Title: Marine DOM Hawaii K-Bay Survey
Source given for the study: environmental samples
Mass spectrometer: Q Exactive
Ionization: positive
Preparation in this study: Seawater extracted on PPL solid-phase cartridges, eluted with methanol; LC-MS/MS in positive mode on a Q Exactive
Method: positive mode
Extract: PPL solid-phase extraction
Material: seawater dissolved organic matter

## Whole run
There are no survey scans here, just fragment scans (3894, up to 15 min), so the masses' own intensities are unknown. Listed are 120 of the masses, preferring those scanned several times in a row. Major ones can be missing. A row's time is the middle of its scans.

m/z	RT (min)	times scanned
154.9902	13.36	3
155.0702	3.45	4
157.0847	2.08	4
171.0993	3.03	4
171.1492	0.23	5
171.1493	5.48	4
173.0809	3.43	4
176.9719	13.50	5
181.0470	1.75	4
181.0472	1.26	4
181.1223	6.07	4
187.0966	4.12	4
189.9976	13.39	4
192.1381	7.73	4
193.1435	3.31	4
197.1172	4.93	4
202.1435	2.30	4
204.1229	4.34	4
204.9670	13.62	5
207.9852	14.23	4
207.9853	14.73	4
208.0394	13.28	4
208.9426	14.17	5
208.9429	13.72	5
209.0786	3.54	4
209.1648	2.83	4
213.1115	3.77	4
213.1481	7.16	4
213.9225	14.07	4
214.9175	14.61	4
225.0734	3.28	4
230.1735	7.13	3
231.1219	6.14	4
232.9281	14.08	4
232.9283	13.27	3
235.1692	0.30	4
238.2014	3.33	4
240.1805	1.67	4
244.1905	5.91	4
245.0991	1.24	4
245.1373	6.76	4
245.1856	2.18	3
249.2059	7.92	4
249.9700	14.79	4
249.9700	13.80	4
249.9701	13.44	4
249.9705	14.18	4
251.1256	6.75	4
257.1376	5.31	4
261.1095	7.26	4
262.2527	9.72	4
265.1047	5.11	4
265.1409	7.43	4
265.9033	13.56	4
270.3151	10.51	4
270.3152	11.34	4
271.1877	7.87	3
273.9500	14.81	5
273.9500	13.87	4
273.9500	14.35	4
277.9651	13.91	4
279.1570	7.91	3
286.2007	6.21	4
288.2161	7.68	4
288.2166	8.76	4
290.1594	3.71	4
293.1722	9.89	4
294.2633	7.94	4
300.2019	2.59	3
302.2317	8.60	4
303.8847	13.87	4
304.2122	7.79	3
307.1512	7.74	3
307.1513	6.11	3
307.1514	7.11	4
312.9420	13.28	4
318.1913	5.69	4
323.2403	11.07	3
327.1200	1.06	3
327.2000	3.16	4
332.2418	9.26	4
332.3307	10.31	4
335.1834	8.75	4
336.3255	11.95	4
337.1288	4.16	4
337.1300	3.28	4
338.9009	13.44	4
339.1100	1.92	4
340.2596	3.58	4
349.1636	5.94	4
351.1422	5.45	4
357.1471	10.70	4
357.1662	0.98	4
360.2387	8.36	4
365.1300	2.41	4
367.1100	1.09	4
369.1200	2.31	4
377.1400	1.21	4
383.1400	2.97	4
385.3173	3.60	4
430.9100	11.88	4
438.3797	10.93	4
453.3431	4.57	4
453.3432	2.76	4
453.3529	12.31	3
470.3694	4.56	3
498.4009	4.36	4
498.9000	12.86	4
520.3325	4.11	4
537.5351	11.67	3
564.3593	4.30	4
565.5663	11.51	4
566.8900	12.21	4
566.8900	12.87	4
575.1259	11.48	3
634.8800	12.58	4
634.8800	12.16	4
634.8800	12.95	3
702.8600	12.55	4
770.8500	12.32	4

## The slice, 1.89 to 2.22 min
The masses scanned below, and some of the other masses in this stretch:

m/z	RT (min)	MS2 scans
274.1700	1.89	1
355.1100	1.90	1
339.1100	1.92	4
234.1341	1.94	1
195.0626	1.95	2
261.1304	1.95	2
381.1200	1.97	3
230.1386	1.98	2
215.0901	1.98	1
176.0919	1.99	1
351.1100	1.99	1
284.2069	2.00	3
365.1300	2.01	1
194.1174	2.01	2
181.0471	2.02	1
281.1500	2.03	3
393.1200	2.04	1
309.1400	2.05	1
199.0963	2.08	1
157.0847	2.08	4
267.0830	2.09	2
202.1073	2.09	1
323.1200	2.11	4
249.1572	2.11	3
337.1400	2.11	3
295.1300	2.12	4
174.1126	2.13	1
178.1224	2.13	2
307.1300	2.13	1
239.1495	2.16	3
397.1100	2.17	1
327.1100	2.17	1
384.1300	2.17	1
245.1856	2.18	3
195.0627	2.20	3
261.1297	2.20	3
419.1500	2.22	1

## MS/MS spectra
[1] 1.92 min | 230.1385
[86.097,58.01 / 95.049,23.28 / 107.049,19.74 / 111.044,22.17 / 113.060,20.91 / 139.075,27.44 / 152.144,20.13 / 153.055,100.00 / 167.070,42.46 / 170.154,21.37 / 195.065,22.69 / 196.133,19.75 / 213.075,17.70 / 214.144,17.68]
Ion formula C11H20NO4+; adduct and structure open. Confidence 0.99.
Annotated peaks: m/z 95.049 C6H7O+ | m/z 107.049 C7H7O+ | m/z 111.044 C6H7O2+ | m/z 113.060 C6H9O2+ | m/z 139.075 C8H11O2+ (C3H9NO2 lost) | m/z 152.144 C10H18N+ (CH2O4 lost) | m/z 153.055 C8H9O3+ | m/z 167.070 C9H11O3+

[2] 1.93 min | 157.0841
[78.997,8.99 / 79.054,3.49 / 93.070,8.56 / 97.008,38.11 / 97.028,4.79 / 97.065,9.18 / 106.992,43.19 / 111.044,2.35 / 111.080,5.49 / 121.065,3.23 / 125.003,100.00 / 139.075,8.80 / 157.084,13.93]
Tentative composition C6H14NaO3+. Some main peaks are unassigned, so the spectrum may be mixed.

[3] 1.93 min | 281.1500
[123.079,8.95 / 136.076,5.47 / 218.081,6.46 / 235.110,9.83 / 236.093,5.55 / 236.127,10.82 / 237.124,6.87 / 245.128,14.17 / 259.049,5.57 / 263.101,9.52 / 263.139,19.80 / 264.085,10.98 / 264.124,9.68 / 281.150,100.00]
Tentative composition C14H21N2O4+. This scan alone may not settle the call. Confidence 0.87.
Annotated peaks: m/z 136.076 C8H10NO+ | m/z 218.081 C12H12NO3+ | m/z 236.093 C12H14NO4+ (C2H7N lost) | m/z 237.124 C12H17N2O3+ (C2H4O lost) | m/z 245.128 C14H17N2O2+ (2 H2O lost) | m/z 263.139 C14H19N2O3+ (H2O lost) | m/z 264.124 C14H18NO4+ (NH3 lost) | m/z 281.150 C14H21N2O4+ precursor

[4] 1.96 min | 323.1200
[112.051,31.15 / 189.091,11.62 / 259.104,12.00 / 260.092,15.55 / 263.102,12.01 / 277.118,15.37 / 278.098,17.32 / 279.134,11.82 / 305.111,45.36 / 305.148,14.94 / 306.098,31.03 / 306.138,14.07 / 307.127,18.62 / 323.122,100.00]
Mass differences fit CH3NO to 278.098, CH2O2 + H2O to 259.104.

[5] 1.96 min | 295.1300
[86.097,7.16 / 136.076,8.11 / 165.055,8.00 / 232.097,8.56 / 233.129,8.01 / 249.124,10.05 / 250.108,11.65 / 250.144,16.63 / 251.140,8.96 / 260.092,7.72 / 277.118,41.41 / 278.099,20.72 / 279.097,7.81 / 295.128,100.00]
Reads as calcium adduct ion (CaC11H24N2O3Na+). Confidence 0.54.

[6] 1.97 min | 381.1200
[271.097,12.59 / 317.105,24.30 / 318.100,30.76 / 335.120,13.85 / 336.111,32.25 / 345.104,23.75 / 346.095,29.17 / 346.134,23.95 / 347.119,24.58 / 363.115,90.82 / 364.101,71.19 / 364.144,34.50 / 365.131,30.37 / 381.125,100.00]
Mass differences fit CH2O2 + H2O to 317.105.

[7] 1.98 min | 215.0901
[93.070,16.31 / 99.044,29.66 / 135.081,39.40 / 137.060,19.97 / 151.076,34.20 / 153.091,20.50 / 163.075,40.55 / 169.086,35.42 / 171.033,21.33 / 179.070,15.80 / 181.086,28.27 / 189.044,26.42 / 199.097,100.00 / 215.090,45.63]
Tentative composition C10H15O5+. The call may need more than this one scan.

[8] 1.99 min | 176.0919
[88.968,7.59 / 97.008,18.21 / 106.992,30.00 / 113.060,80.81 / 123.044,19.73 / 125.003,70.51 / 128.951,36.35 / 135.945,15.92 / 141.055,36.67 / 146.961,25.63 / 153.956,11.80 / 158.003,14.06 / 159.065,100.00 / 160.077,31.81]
Mass differences fit NH3 to 159.065, H2O + NH3 to 141.055.

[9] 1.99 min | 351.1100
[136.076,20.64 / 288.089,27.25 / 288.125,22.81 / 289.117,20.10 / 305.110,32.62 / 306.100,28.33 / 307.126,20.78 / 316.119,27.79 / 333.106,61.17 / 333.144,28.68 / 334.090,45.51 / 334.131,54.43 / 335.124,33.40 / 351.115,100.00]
Unassigned.

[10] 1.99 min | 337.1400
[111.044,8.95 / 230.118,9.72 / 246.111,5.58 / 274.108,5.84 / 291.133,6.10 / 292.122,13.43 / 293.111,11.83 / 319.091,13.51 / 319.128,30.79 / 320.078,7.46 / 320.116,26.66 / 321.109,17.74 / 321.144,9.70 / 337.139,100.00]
Not annotated.

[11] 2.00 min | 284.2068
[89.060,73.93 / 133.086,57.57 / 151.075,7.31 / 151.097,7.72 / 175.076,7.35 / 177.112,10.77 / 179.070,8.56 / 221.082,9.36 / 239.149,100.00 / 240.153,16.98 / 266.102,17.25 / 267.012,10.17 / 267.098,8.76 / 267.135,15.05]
Likely formula C12H26O6 ([M+NH4]+, ion C12H30NO6+). Confidence 0.90.
Annotated peaks: m/z 89.060 C4H9O2+ | m/z 133.086 C6H13O3+ | m/z 151.075 C9H11O2+ | m/z 151.097 C6H15O4+ | m/z 239.149 C10H23O6+ (C2H7N lost)

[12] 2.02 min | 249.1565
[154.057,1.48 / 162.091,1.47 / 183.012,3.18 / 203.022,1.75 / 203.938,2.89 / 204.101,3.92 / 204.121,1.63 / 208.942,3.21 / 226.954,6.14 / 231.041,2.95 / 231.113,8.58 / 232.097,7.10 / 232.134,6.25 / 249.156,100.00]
Tentative composition C12H22N2NaO2+. This ion alone may not settle the call.

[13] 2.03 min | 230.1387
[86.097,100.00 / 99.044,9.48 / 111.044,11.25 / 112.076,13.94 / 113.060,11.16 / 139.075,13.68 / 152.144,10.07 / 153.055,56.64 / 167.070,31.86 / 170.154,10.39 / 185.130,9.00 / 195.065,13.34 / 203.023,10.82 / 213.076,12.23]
Ion formula C11H20NO4+; adduct and structure open. Confidence 0.99.
Annotated peaks: m/z 86.097 C5H12N+ | m/z 99.044 C5H7O2+ | m/z 111.044 C6H7O2+ | m/z 112.076 C6H10NO+ | m/z 113.060 C6H9O2+ | m/z 139.075 C8H11O2+ (C3H9NO2 lost) | m/z 152.144 C10H18N+ (CH2O4 lost) | m/z 153.055 C8H9O3+ | m/z 167.070 C9H11O3+

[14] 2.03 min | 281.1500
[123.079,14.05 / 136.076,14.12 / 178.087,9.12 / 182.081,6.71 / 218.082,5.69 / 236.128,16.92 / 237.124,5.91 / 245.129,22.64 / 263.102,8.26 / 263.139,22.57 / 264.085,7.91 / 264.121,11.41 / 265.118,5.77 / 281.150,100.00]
Tentative composition C14H21N2O4+. Confidence 0.57.
Annotated peaks: m/z 136.076 C8H10NO+ | m/z 178.087 C10H12NO2+ | m/z 182.081 C9H12NO3+ (C5H9NO lost) | m/z 218.082 C12H12NO3+ | m/z 236.128 C13H18NO3+ (CH3NO lost) | m/z 237.124 C12H17N2O3+ (C2H4O lost) | m/z 245.129 C14H17N2O2+ (2 H2O lost) | m/z 263.139 C14H19N2O3+ (H2O lost) | m/z 265.118 C13H17N2O4+ (CH4 lost) | m/z 281.150 C14H21N2O4+ precursor

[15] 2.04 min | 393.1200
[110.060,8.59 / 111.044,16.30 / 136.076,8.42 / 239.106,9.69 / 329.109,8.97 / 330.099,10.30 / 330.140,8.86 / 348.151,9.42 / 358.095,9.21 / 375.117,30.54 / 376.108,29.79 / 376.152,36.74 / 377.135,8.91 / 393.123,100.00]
Low-mass fragments fit 111.044 C6H7O2+, 110.060 C6H8NO+.

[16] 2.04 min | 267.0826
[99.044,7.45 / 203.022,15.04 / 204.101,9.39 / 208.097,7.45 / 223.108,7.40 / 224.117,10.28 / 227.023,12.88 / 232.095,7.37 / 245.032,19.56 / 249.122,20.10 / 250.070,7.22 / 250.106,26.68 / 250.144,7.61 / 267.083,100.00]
No annotation.

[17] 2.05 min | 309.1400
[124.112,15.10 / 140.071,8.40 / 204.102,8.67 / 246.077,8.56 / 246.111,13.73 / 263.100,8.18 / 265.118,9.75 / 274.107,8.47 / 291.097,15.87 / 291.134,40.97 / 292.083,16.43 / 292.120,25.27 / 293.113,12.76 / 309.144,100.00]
Low-mass fragments fit 140.071 C7H10NO2+, 124.112 C8H14N+.

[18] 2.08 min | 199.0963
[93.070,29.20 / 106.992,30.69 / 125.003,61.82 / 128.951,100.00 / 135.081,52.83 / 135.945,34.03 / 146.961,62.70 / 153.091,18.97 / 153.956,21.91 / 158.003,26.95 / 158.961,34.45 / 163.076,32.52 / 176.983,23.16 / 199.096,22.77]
Tentative composition C10H15O4+. The call may need more than this one scan. Some main peaks are unassigned, so the spectrum may be mixed.

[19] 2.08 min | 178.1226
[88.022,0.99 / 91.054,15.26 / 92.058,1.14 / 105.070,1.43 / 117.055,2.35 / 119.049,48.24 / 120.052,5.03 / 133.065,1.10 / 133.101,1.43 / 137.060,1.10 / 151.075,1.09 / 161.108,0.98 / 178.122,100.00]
Ion formula C11H16NO+; adduct and structure open. Confidence 1.00.
Annotated peaks: m/z 91.054 C7H7+ (C4H9NO lost) | m/z 119.049 C8H7O+ (C3H9N lost) | m/z 178.122 C11H16NO+ precursor

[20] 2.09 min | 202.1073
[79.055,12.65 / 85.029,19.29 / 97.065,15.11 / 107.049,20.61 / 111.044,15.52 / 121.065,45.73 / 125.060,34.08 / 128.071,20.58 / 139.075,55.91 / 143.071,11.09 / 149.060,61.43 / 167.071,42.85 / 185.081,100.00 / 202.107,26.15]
Ion formula C9H16NO4+; adduct and structure open. Confidence 0.97.
Annotated peaks: m/z 79.055 C6H7+ | m/z 85.029 C4H5O2+ | m/z 97.065 C6H9O+ | m/z 107.049 C7H7O+ | m/z 111.044 C6H7O2+ (C3H9NO2 lost) | m/z 121.065 C8H9O+ | m/z 125.060 C7H9O2+ (C2H7NO2 lost) | m/z 128.071 C6H10NO2+ (C3H6O2 lost) | m/z 139.075 C8H11O2+ (CH5NO2 lost) | m/z 143.071 C7H11O3+ (C2H5NO lost) | m/z 149.060 C9H9O2+ (2 H2O + NH3 lost) | m/z 167.071 C9H11O3+ (H2O + NH3 lost) | m/z 185.081 C9H13O4+ (NH3 lost) | m/z 202.107 C9H16NO4+ precursor

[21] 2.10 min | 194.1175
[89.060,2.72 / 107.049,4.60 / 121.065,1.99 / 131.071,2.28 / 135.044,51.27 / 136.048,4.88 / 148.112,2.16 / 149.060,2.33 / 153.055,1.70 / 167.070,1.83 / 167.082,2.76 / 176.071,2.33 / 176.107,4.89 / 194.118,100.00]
Ion formula C11H16NO2+; adduct and structure open. Confidence 0.99.
Annotated peaks: m/z 107.049 C7H7O+ (C4H9NO lost) | m/z 135.044 C8H7O2+ (C3H9N lost) | m/z 148.112 C10H14N+ (CH2O2 lost) | m/z 149.060 C9H9O2+ (C2H7N lost) | m/z 176.107 C11H14NO+ (H2O lost) | m/z 194.118 C11H16NO2+ precursor

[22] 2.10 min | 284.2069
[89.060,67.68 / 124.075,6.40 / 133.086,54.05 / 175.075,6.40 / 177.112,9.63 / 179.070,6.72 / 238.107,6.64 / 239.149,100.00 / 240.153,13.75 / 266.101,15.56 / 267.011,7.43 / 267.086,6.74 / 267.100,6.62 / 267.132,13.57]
Likely formula C12H26O6 ([M+NH4]+, ion C12H30NO6+). Confidence 0.91.
Annotated peaks: m/z 89.060 C4H9O2+ | m/z 133.086 C6H13O3+ | m/z 239.149 C10H23O6+ (C2H7N lost)

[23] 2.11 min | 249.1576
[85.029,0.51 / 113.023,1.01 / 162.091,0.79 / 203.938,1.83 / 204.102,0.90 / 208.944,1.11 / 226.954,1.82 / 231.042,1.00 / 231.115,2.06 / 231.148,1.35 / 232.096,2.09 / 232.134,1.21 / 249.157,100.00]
Tentative composition C12H22N2NaO2+. This ion alone may not settle the call.

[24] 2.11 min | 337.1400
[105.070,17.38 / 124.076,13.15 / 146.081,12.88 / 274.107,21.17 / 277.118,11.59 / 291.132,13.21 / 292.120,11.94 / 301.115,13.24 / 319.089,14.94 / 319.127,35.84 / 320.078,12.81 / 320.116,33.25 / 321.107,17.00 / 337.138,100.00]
Tentative composition C16H21N2O6+. This scan alone may not settle the call. Confidence 0.66.
Annotated peaks: m/z 105.070 C8H9+ | m/z 124.076 C7H10NO+ | m/z 146.081 C6H12NO3+ | m/z 274.107 C15H16NO4+ (CH5NO2 lost) | m/z 277.118 C14H17N2O4+ (C2H4O2 lost) | m/z 319.127 C16H19N2O5+ (H2O lost) | m/z 321.107 C15H17N2O6+ (CH4 lost) | m/z 337.138 C16H21N2O6+ precursor

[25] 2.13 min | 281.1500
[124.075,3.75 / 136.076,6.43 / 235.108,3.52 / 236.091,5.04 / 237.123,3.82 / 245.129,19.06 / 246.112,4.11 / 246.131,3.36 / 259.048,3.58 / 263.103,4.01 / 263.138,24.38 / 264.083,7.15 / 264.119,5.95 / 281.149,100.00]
Tentative composition C14H21N2O4+. This scan alone may not settle the call. Confidence 0.87.
Annotated peaks: m/z 124.075 C7H10NO+ | m/z 136.076 C8H10NO+ | m/z 235.108 C12H15N2O3+ (C2H6O lost) | m/z 236.091 C12H14NO4+ (C2H7N lost) | m/z 237.123 C12H17N2O3+ (C2H4O lost) | m/z 245.129 C14H17N2O2+ (2 H2O lost) | m/z 246.112 C14H16NO3+ (H2O + NH3 lost) | m/z 263.138 C14H19N2O3+ (H2O lost) | m/z 281.149 C14H21N2O4+ precursor

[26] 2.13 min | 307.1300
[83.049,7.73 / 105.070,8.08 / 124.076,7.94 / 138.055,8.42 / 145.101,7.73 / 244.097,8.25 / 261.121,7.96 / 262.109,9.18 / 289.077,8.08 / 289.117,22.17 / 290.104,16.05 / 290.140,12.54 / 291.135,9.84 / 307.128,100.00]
Ion formula C15H19N2O5+; adduct and structure open. This scan alone may not settle the call. Confidence 0.91.
Annotated peaks: m/z 83.049 C5H7O+ | m/z 105.070 C8H9+ | m/z 124.076 C7H10NO+ | m/z 138.055 C7H8NO2+ | m/z 145.101 C11H13+ | m/z 244.097 C14H14NO3+ (CH5NO2 lost) | m/z 262.109 C14H16NO4+ (CH3NO lost) | m/z 289.117 C15H17N2O4+ (H2O lost) | m/z 307.128 C15H19N2O5+ precursor

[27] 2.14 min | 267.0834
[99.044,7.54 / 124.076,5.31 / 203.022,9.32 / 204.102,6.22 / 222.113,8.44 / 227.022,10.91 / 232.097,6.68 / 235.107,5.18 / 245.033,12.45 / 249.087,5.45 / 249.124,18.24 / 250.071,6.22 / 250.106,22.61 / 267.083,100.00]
Tentative composition C11H16NaO6+. This ion alone may not settle the call.

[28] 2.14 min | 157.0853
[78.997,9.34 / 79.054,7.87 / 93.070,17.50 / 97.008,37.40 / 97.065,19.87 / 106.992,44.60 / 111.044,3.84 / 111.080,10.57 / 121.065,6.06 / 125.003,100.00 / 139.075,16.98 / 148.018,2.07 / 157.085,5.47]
Tentative composition C8H13O3+. Some main peaks are unassigned, so the spectrum may be mixed.

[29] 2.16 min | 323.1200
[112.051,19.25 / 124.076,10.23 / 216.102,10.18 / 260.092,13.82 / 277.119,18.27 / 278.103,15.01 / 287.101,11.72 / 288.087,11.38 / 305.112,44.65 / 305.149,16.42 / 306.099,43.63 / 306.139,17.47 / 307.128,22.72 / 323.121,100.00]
Not annotated.

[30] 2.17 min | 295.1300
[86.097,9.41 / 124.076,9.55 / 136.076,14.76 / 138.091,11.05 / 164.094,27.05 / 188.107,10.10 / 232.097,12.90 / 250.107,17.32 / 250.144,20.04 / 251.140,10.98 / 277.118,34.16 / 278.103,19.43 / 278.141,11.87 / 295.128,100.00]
Reads as calcium adduct ion (CaC11H24N2O3Na+). Confidence 0.54.

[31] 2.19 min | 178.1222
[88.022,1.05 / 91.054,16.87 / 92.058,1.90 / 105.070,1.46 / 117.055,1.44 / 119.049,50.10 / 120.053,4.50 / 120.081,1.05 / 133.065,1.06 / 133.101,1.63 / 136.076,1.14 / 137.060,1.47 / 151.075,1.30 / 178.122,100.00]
Ion formula C11H16NO+; adduct and structure open. Confidence 1.00.
Annotated peaks: m/z 91.054 C7H7+ (C4H9NO lost) | m/z 119.049 C8H7O+ (C3H9N lost) | m/z 178.122 C11H16NO+ precursor

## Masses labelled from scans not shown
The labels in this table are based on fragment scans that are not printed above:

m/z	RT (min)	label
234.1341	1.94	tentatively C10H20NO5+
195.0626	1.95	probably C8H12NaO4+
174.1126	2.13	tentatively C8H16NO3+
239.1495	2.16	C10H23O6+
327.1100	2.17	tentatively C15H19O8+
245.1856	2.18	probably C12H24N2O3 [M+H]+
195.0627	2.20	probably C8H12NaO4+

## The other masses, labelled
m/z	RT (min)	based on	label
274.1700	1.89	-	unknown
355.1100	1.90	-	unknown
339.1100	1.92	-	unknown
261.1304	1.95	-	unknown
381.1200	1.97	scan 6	unknown
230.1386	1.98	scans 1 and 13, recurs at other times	C11H20NO4+ (perhaps background, or a peak's tail)
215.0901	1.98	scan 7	tentatively C10H15O5+
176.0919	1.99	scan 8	unknown
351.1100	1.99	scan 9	unknown
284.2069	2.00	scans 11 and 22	probably C12H26O6 [M+NH4]+
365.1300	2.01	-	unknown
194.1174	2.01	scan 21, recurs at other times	C11H16NO2+ (perhaps background, or a peak's tail)
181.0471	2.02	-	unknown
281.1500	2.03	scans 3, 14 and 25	tentatively C14H21N2O4+
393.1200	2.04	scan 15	unknown
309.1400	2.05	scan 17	unknown
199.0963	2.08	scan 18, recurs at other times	tentatively C10H15O4+ (the spectrum may be mixed) (perhaps background, or a peak's tail)
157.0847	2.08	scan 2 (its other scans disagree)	tentatively C6H14NaO3+ (the spectrum may be mixed)
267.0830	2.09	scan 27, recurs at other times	tentatively C11H16NaO6+ (perhaps background, or a peak's tail)
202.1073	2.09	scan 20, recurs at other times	C9H16NO4+ (perhaps background, or a peak's tail)
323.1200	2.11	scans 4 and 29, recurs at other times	unknown (perhaps background, or a peak's tail)
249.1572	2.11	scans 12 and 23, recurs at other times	tentatively C12H22N2NaO2+ (perhaps background, or a peak's tail)
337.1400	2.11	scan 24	tentatively C16H21N2O6+
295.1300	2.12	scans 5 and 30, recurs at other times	probably a calcium adduct ion (perhaps background, or a peak's tail)
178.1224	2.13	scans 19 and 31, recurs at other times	C11H16NO+ (perhaps background, or a peak's tail)
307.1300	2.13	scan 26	probably C15H19N2O5+
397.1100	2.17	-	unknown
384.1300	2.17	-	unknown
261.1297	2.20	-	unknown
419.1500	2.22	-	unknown